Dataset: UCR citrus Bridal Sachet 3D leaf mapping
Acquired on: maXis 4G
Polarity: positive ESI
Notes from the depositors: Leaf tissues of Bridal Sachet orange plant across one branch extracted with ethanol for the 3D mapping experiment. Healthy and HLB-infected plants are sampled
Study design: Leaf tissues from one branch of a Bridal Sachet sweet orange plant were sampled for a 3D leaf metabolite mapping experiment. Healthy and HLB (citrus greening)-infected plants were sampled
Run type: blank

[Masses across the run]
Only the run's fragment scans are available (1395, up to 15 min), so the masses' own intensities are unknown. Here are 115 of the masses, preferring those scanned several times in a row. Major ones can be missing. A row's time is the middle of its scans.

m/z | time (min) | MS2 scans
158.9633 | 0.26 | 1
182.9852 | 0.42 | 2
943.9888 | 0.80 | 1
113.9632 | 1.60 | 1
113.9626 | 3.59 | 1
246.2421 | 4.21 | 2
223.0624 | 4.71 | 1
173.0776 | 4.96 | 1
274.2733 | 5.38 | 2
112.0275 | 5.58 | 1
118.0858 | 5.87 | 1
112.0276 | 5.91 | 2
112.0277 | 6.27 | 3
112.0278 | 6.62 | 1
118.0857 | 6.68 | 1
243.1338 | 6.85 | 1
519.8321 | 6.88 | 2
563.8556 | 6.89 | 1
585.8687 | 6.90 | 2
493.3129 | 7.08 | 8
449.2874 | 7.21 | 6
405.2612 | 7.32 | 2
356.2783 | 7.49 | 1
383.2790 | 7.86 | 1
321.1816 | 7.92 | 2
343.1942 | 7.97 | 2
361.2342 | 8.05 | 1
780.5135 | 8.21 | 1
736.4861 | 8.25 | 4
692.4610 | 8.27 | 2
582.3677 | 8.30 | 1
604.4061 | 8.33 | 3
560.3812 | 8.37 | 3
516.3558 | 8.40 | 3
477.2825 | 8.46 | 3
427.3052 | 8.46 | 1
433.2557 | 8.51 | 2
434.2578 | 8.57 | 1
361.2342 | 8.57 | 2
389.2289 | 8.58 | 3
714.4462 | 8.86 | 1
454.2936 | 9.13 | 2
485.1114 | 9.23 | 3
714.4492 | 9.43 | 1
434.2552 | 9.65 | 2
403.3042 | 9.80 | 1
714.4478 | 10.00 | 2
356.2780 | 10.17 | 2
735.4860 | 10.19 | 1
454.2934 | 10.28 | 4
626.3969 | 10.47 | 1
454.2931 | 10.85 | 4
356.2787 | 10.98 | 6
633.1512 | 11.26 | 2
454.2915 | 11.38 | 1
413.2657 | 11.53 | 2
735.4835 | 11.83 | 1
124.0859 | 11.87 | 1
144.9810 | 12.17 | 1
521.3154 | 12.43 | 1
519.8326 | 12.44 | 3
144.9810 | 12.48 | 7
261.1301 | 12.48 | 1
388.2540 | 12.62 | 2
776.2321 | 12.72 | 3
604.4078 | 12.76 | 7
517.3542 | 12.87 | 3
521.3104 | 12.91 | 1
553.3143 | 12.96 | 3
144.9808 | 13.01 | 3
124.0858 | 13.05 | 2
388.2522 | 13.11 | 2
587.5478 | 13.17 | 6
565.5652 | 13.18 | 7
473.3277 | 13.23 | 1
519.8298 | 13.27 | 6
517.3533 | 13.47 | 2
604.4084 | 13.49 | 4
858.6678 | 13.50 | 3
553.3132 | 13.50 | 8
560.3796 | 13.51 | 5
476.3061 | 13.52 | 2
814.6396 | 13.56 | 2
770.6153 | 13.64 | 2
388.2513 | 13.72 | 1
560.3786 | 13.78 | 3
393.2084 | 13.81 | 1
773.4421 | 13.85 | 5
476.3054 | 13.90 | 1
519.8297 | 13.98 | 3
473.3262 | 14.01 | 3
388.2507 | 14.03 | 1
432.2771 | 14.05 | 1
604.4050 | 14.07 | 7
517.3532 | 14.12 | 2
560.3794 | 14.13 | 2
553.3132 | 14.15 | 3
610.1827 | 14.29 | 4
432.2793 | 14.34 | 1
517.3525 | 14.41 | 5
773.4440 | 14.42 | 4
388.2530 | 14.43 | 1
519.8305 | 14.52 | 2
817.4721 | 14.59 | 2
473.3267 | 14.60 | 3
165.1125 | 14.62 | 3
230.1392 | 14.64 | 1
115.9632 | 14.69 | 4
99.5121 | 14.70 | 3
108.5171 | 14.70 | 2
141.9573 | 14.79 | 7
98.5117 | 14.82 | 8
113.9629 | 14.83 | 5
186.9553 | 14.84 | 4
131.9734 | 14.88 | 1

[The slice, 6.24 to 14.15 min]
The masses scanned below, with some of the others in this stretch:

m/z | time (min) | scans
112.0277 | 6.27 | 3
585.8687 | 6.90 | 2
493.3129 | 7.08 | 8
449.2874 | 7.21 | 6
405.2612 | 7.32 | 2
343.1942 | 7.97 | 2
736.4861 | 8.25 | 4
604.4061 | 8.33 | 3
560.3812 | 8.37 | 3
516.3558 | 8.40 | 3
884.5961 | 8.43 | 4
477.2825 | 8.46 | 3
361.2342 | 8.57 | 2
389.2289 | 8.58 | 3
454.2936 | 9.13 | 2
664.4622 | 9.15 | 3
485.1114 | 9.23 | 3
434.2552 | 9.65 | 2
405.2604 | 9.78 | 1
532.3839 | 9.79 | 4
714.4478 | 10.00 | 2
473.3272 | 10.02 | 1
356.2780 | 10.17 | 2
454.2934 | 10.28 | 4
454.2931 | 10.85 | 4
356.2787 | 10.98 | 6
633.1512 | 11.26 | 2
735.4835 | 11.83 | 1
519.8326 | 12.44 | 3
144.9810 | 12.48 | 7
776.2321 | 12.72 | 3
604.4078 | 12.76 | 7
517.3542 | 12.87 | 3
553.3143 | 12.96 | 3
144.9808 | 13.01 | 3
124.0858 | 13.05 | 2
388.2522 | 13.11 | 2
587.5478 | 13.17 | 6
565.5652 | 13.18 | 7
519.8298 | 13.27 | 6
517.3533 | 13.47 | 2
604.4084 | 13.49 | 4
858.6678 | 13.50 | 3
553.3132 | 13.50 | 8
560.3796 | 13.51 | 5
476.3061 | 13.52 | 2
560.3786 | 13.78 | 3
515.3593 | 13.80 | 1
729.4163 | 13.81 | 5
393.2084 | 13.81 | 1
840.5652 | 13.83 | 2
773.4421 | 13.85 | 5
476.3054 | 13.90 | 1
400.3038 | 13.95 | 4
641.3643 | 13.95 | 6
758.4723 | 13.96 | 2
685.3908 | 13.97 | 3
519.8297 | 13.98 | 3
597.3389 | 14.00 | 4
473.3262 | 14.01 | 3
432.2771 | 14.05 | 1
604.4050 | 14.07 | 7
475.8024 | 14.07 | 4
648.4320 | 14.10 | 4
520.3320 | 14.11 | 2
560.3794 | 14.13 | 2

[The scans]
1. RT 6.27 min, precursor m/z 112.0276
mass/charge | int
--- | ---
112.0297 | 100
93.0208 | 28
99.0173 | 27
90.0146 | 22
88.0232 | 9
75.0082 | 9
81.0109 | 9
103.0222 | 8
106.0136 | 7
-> Unassigned.

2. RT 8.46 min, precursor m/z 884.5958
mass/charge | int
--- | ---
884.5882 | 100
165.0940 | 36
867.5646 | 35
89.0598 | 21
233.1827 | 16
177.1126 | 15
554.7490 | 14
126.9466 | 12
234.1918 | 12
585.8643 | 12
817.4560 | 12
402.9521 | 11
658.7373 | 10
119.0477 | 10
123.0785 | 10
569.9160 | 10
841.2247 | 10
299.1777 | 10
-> Losses from the precursor: NH3 to 867.5646. Fragments with one fitting formula: 89.0598 C4H9O2+. Often a marker: 89.0598 (polyethylene glycol unit); isomers are possible.

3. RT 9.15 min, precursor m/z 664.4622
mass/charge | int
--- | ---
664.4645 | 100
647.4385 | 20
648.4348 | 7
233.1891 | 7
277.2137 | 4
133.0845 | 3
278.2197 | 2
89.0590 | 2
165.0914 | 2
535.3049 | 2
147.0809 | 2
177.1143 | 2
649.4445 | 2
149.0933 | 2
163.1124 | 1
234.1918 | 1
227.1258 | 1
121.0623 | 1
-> Ion formula C34H66NO11+; adduct and structure open.
Peaks:
m/z 664.4645 C34H66NO11+ precursor
m/z 648.4348 C33H62NO11+ (loss of CH4)
m/z 647.4385 C34H63O11+ (loss of NH3)
m/z 535.3049 C26H47O11+ (loss of C8H19N)
m/z 277.2137 C18H29O2+
m/z 227.1258 C12H19O4+
m/z 163.1124 C11H15O+
m/z 147.0809 C10H11O+
m/z 133.0845 C6H13O3+
m/z 89.0590 C4H9O2+

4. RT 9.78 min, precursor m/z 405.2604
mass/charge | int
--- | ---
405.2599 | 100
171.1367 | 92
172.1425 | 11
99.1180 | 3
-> Ion formula C22H38NaO5+; adduct and structure open. This ion alone may not settle the call.
Peaks:
m/z 405.2599 C22H38NaO5+ precursor
m/z 171.1367 C10H19O2+

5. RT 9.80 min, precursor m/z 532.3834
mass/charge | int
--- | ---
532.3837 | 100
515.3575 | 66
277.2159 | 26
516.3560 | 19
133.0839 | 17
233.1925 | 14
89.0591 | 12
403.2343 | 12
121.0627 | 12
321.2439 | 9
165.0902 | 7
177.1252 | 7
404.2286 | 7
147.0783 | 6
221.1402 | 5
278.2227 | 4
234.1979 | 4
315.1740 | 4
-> Ion formula C28H54NO8+; adduct and structure open. Class: Benzene and substituted derivatives.
Peaks:
m/z 532.3837 C28H54NO8+ precursor
m/z 516.3560 C27H50NO8+ (loss of CH4)
m/z 515.3575 C28H51O8+ (loss of NH3)
m/z 404.2286 C19H34NO8+ (loss of C9H20)
m/z 403.2343 C20H35O8+ (loss of C8H19N)
m/z 277.2159 C18H29O2+
m/z 177.1252 C12H17O+

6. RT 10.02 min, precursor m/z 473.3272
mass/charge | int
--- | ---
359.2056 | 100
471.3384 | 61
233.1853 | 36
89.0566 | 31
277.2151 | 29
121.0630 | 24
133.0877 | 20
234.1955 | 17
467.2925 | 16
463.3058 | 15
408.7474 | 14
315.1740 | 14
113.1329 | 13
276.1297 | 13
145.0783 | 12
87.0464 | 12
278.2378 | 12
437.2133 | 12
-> Best ion formula, uncertain: C26H47O7+. The selected precursor is its M+2 isotope peak.

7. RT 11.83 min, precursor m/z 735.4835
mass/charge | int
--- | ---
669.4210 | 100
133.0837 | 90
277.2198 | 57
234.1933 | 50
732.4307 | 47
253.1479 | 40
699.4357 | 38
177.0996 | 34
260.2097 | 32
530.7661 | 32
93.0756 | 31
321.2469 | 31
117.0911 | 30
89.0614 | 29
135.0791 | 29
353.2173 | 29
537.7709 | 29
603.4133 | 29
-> Best ion formula, uncertain: C38H71O13+. A better scan would help confirm this. Much of the strong signal is not assigned to this ion.

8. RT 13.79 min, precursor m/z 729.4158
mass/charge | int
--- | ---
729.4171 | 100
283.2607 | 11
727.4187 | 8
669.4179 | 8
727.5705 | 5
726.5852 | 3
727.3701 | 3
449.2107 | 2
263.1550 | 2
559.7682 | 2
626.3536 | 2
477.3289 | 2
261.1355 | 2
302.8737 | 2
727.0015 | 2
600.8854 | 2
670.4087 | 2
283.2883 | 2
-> Ion formula C36H66KO12+; adduct and structure open. This ion alone may not settle the call.

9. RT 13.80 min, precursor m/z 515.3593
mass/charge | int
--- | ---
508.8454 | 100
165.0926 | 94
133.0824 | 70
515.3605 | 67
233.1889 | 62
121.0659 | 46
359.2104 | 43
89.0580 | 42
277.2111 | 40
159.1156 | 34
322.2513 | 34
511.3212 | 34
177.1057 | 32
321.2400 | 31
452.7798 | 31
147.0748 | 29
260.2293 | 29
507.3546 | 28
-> Best ion formula, uncertain: C28H51O8+. A better scan would help confirm this. Much of the strong signal is not assigned to this ion.

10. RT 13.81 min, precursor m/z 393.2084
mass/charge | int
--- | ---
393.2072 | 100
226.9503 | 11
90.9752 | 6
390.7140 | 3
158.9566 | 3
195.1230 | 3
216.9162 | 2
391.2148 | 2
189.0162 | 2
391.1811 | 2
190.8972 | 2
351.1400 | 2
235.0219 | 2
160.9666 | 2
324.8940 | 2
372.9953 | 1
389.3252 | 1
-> Ion formula C16H34NaO9+; adduct and structure open. This ion alone may not settle the call.

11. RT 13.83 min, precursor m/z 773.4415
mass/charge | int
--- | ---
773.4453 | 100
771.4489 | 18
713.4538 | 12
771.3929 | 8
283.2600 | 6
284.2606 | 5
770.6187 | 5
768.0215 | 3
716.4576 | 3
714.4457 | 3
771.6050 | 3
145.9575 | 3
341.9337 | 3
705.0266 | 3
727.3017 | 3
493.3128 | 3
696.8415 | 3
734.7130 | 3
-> Best ion formula, uncertain: C41H66NaO12+. A better scan would help confirm this.

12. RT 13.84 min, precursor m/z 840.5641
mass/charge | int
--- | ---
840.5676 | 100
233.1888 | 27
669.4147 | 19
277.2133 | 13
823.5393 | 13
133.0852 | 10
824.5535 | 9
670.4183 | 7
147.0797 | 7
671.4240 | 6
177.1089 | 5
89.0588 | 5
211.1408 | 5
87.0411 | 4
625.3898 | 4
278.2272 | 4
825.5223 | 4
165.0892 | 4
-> [M+NH4]+ of C42H78O15; a weak lead is Triton X-100.14, CC(C)(C)CC(C)(C)c1ccc(OCCOCCOCCOCCOCCOCCOCCOCCOCCOCCOCCOCCOCCOCCO)cc1 or something close to it. A better scan would help confirm this.
Chance of each structure for C42H78O15 [M+NH4]+:
Triton X-100.14, CC(C)(C)CC(C)(C)c1ccc(OCCOCCOCCOCCOCCOCCOCCOCCOCCOCCOCCOCCOCCOCCO)cc1 0.31
CCCCCCCCc1ccc(OCCOCCOCCOCCOCCOCCOCCOCCOCCOCCOCCOCCOCCOCCO)cc1 0.10
none of these 0.59
Peaks:
m/z 840.5676 C42H82NO15+ precursor
m/z 823.5393 C42H79O15+ (loss of NH3)
m/z 671.4240 C32H63O14+ (loss of C10H19NO)
m/z 277.2133 C18H29O2+
m/z 147.0797 C10H11O+
m/z 133.0852 C6H13O3+
m/z 89.0588 C4H9O2+

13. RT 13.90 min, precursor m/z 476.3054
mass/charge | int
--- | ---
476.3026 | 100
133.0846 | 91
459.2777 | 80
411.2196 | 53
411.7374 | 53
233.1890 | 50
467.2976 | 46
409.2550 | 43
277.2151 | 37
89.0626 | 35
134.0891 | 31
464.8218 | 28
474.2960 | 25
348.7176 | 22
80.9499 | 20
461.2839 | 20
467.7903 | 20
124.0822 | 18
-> Best ion formula, uncertain: C20H46NO11+. A better scan would help confirm this. Much of the strong signal is not assigned to this ion.

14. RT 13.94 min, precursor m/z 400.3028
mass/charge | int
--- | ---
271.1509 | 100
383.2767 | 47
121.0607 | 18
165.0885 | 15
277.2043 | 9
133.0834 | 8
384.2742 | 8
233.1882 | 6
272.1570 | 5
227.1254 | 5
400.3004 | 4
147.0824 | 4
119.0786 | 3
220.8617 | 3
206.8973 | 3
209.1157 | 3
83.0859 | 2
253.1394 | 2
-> [M+NH4]+ of C22H38O5; best candidate, uncertain: Triton X-45(n=4), CC(C)(C)CC(C)(C)c1ccc(OCCOCCOCCOCCO)cc1. Class: Benzene and substituted derivatives. A better scan would help confirm this.
Chance of each structure for C22H38O5 [M+NH4]+:
Triton X-45(n=4), CC(C)(C)CC(C)(C)c1ccc(OCCOCCOCCOCCO)cc1 0.52
none of these 0.48
Peaks:
m/z 400.3004 C22H42NO5+ precursor
m/z 384.2742 C21H38NO5+ (loss of CH4)
m/z 383.2767 C22H39O5+ (loss of NH3)
m/z 271.1509 C14H23O5+ (loss of C8H19N)
m/z 227.1254 C12H19O4+ (loss of C10H23NO)

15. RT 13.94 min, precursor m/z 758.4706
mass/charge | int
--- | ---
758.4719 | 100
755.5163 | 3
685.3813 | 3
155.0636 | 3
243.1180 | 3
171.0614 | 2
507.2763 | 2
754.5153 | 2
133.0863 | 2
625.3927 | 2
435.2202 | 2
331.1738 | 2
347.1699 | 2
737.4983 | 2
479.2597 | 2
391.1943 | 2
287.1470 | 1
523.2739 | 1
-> Ion formula C32H72NO18+; adduct and structure open. This ion alone may not settle the call.

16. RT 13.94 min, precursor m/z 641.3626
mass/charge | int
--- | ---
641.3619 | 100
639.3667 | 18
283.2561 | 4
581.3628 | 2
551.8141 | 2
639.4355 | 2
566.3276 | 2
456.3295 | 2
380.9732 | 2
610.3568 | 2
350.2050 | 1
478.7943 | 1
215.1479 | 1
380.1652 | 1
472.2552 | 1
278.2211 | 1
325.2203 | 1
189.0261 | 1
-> Ion formula C32H58KO10+; adduct and structure open. This ion alone may not settle the call.

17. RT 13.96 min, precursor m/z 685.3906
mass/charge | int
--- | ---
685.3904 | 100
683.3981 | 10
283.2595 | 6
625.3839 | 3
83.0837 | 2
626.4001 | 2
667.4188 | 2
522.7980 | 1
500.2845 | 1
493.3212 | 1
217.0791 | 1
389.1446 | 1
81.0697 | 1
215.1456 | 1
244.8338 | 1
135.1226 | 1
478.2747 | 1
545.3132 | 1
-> Ion formula C34H62KO11+; adduct and structure open. This ion alone may not settle the call.

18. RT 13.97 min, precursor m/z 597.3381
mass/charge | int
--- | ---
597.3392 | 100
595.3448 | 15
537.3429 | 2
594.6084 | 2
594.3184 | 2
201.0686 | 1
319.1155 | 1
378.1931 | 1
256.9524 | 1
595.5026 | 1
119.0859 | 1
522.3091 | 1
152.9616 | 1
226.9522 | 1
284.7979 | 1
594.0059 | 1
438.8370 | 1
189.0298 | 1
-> Ion formula C30H54KO9+; adduct and structure open. This ion alone may not settle the call.

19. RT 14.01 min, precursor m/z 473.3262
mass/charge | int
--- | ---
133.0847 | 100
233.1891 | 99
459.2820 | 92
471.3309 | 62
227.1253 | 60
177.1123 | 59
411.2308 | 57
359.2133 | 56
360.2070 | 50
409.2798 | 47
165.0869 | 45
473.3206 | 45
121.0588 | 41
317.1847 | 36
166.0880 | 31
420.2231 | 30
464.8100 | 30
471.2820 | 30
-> Best ion formula, uncertain: C29H45O5+. A better scan would help confirm this. Much of the strong signal is not assigned to this ion.

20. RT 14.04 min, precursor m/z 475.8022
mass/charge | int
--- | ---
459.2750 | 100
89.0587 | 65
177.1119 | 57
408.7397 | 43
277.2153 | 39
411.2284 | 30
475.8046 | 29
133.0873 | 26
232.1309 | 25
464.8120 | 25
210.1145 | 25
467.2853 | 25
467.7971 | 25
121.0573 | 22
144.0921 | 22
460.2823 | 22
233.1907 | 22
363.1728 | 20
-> Fragments with one fitting formula: 89.0587 C4H9O2+. Often a marker: 89.0587 (polyethylene glycol unit); isomers are possible.

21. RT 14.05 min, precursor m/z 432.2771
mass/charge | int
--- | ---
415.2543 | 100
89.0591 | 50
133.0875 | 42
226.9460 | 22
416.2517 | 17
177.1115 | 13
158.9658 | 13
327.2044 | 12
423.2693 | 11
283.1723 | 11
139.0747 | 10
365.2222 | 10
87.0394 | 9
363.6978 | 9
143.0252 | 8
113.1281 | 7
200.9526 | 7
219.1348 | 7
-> Ion formula C18H42NO10+; adduct and structure open. Class: Organooxygen compounds. A better scan would help confirm this.
Peaks:
m/z 415.2543 C18H39O10+ (loss of NH3)
m/z 283.1723 C12H27O7+ (loss of C6H15NO3)
m/z 139.0747 C8H11O2+
m/z 89.0591 C4H9O2+

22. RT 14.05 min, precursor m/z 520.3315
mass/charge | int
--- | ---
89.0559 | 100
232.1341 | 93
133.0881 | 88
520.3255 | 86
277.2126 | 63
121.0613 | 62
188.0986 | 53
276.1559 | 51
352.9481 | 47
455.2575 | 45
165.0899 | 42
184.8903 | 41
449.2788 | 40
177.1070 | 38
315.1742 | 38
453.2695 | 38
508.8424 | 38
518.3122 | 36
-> Best ion formula, uncertain: C22H50NO12+. A better scan would help confirm this.

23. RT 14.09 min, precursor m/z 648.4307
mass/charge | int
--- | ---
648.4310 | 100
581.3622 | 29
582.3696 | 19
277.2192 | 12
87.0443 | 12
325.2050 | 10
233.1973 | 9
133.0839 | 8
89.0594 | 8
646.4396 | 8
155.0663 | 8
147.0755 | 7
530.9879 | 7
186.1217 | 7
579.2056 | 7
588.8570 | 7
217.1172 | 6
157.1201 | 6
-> Best ion formula, uncertain: C33H62NO11+. This spectrum alone may not be enough to confirm it.

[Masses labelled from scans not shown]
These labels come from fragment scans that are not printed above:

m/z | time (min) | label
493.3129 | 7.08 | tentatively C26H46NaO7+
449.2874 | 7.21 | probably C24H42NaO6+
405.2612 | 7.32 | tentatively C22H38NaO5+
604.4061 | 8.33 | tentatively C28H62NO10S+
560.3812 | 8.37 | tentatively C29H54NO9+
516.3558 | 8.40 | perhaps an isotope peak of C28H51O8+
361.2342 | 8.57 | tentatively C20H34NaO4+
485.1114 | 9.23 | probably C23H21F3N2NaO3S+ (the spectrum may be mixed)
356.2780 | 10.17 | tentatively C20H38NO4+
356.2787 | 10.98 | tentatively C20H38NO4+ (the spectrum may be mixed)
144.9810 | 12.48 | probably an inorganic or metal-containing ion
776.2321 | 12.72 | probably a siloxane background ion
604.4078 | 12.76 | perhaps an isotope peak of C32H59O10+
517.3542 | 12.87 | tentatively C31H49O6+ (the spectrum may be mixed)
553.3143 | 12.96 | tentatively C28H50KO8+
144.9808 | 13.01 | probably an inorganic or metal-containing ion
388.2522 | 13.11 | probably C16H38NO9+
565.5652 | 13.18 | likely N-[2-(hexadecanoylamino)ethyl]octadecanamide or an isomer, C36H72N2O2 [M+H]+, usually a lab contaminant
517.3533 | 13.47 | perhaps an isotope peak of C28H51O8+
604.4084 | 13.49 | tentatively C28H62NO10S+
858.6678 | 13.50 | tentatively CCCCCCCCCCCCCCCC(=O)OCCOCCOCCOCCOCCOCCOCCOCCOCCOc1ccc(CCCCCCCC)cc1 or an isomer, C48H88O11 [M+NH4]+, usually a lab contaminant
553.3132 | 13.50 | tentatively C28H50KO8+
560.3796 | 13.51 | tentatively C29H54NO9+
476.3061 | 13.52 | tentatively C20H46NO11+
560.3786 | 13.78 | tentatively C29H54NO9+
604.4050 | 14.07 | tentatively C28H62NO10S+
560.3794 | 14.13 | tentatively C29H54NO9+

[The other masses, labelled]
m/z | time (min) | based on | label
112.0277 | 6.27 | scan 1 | not assigned
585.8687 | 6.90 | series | probably an ethoxylated polymer, one of a series with steps of C2H4O
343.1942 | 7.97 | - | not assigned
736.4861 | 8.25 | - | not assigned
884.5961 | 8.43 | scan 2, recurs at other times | not assigned (perhaps background, or a peak's tail)
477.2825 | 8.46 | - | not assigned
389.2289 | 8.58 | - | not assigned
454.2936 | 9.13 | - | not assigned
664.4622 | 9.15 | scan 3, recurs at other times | C34H66NO11+ (perhaps background, or a peak's tail)
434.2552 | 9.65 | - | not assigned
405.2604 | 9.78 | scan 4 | probably C22H38NaO5+
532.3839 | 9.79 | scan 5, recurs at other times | C28H54NO8+ (perhaps background, or a peak's tail)
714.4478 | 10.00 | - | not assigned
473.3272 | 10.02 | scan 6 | perhaps an isotope peak of C26H47O7+
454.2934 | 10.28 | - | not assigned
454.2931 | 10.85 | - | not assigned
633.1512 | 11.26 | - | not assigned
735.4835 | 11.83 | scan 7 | tentatively C38H71O13+ (the spectrum may be mixed)
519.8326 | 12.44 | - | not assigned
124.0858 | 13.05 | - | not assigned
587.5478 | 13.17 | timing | probably [M+Na]+ of the molecule that gives 565.5652 (likely N-[2-(hexadecanoylamino)ethyl]octadecanamide or an isomer), usually a lab contaminant
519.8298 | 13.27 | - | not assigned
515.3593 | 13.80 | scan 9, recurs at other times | tentatively C28H51O8+ (the spectrum may be mixed) (perhaps background, or a peak's tail)
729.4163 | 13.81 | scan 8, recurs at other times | probably C36H66KO12+ (perhaps background, or a peak's tail)
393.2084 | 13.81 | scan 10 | probably C16H34NaO9+
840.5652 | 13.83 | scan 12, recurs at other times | tentatively Triton X-100.14 or an isomer, C42H78O15 [M+NH4]+, usually a lab contaminant (perhaps background, or a peak's tail)
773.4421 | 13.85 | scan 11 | tentatively C41H66NaO12+
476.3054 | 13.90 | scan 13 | tentatively C20H46NO11+ (the spectrum may be mixed)
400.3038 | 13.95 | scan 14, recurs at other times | tentatively Triton X-45(n=4), C22H38O5 [M+NH4]+, usually a lab contaminant (perhaps background, or a peak's tail)
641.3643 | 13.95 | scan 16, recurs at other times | probably C32H58KO10+ (perhaps background, or a peak's tail)
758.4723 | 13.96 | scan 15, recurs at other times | probably C32H72NO18+ (perhaps background, or a peak's tail)
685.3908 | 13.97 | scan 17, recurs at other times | probably C34H62KO11+ (perhaps background, or a peak's tail)
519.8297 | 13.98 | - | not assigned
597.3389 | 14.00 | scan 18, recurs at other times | probably C30H54KO9+ (perhaps background, or a peak's tail)
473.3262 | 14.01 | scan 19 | tentatively C29H45O5+ (the spectrum may be mixed)
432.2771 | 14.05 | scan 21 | probably C18H42NO10+
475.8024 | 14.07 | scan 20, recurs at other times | not assigned (perhaps background, or a peak's tail)
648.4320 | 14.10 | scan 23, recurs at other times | tentatively C33H62NO11+ (perhaps background, or a peak's tail)
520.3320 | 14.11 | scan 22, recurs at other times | tentatively C22H50NO12+ (perhaps background, or a peak's tail)

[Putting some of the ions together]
- At 13.18 min, 2 masses probably come from one molecule, likely N-[2-(hexadecanoylamino)ethyl]octadecanamide or an isomer (C36H72N2O2), usually a lab contaminant: 565.5652 [M+H]+ and 587.5478 [M+Na]+.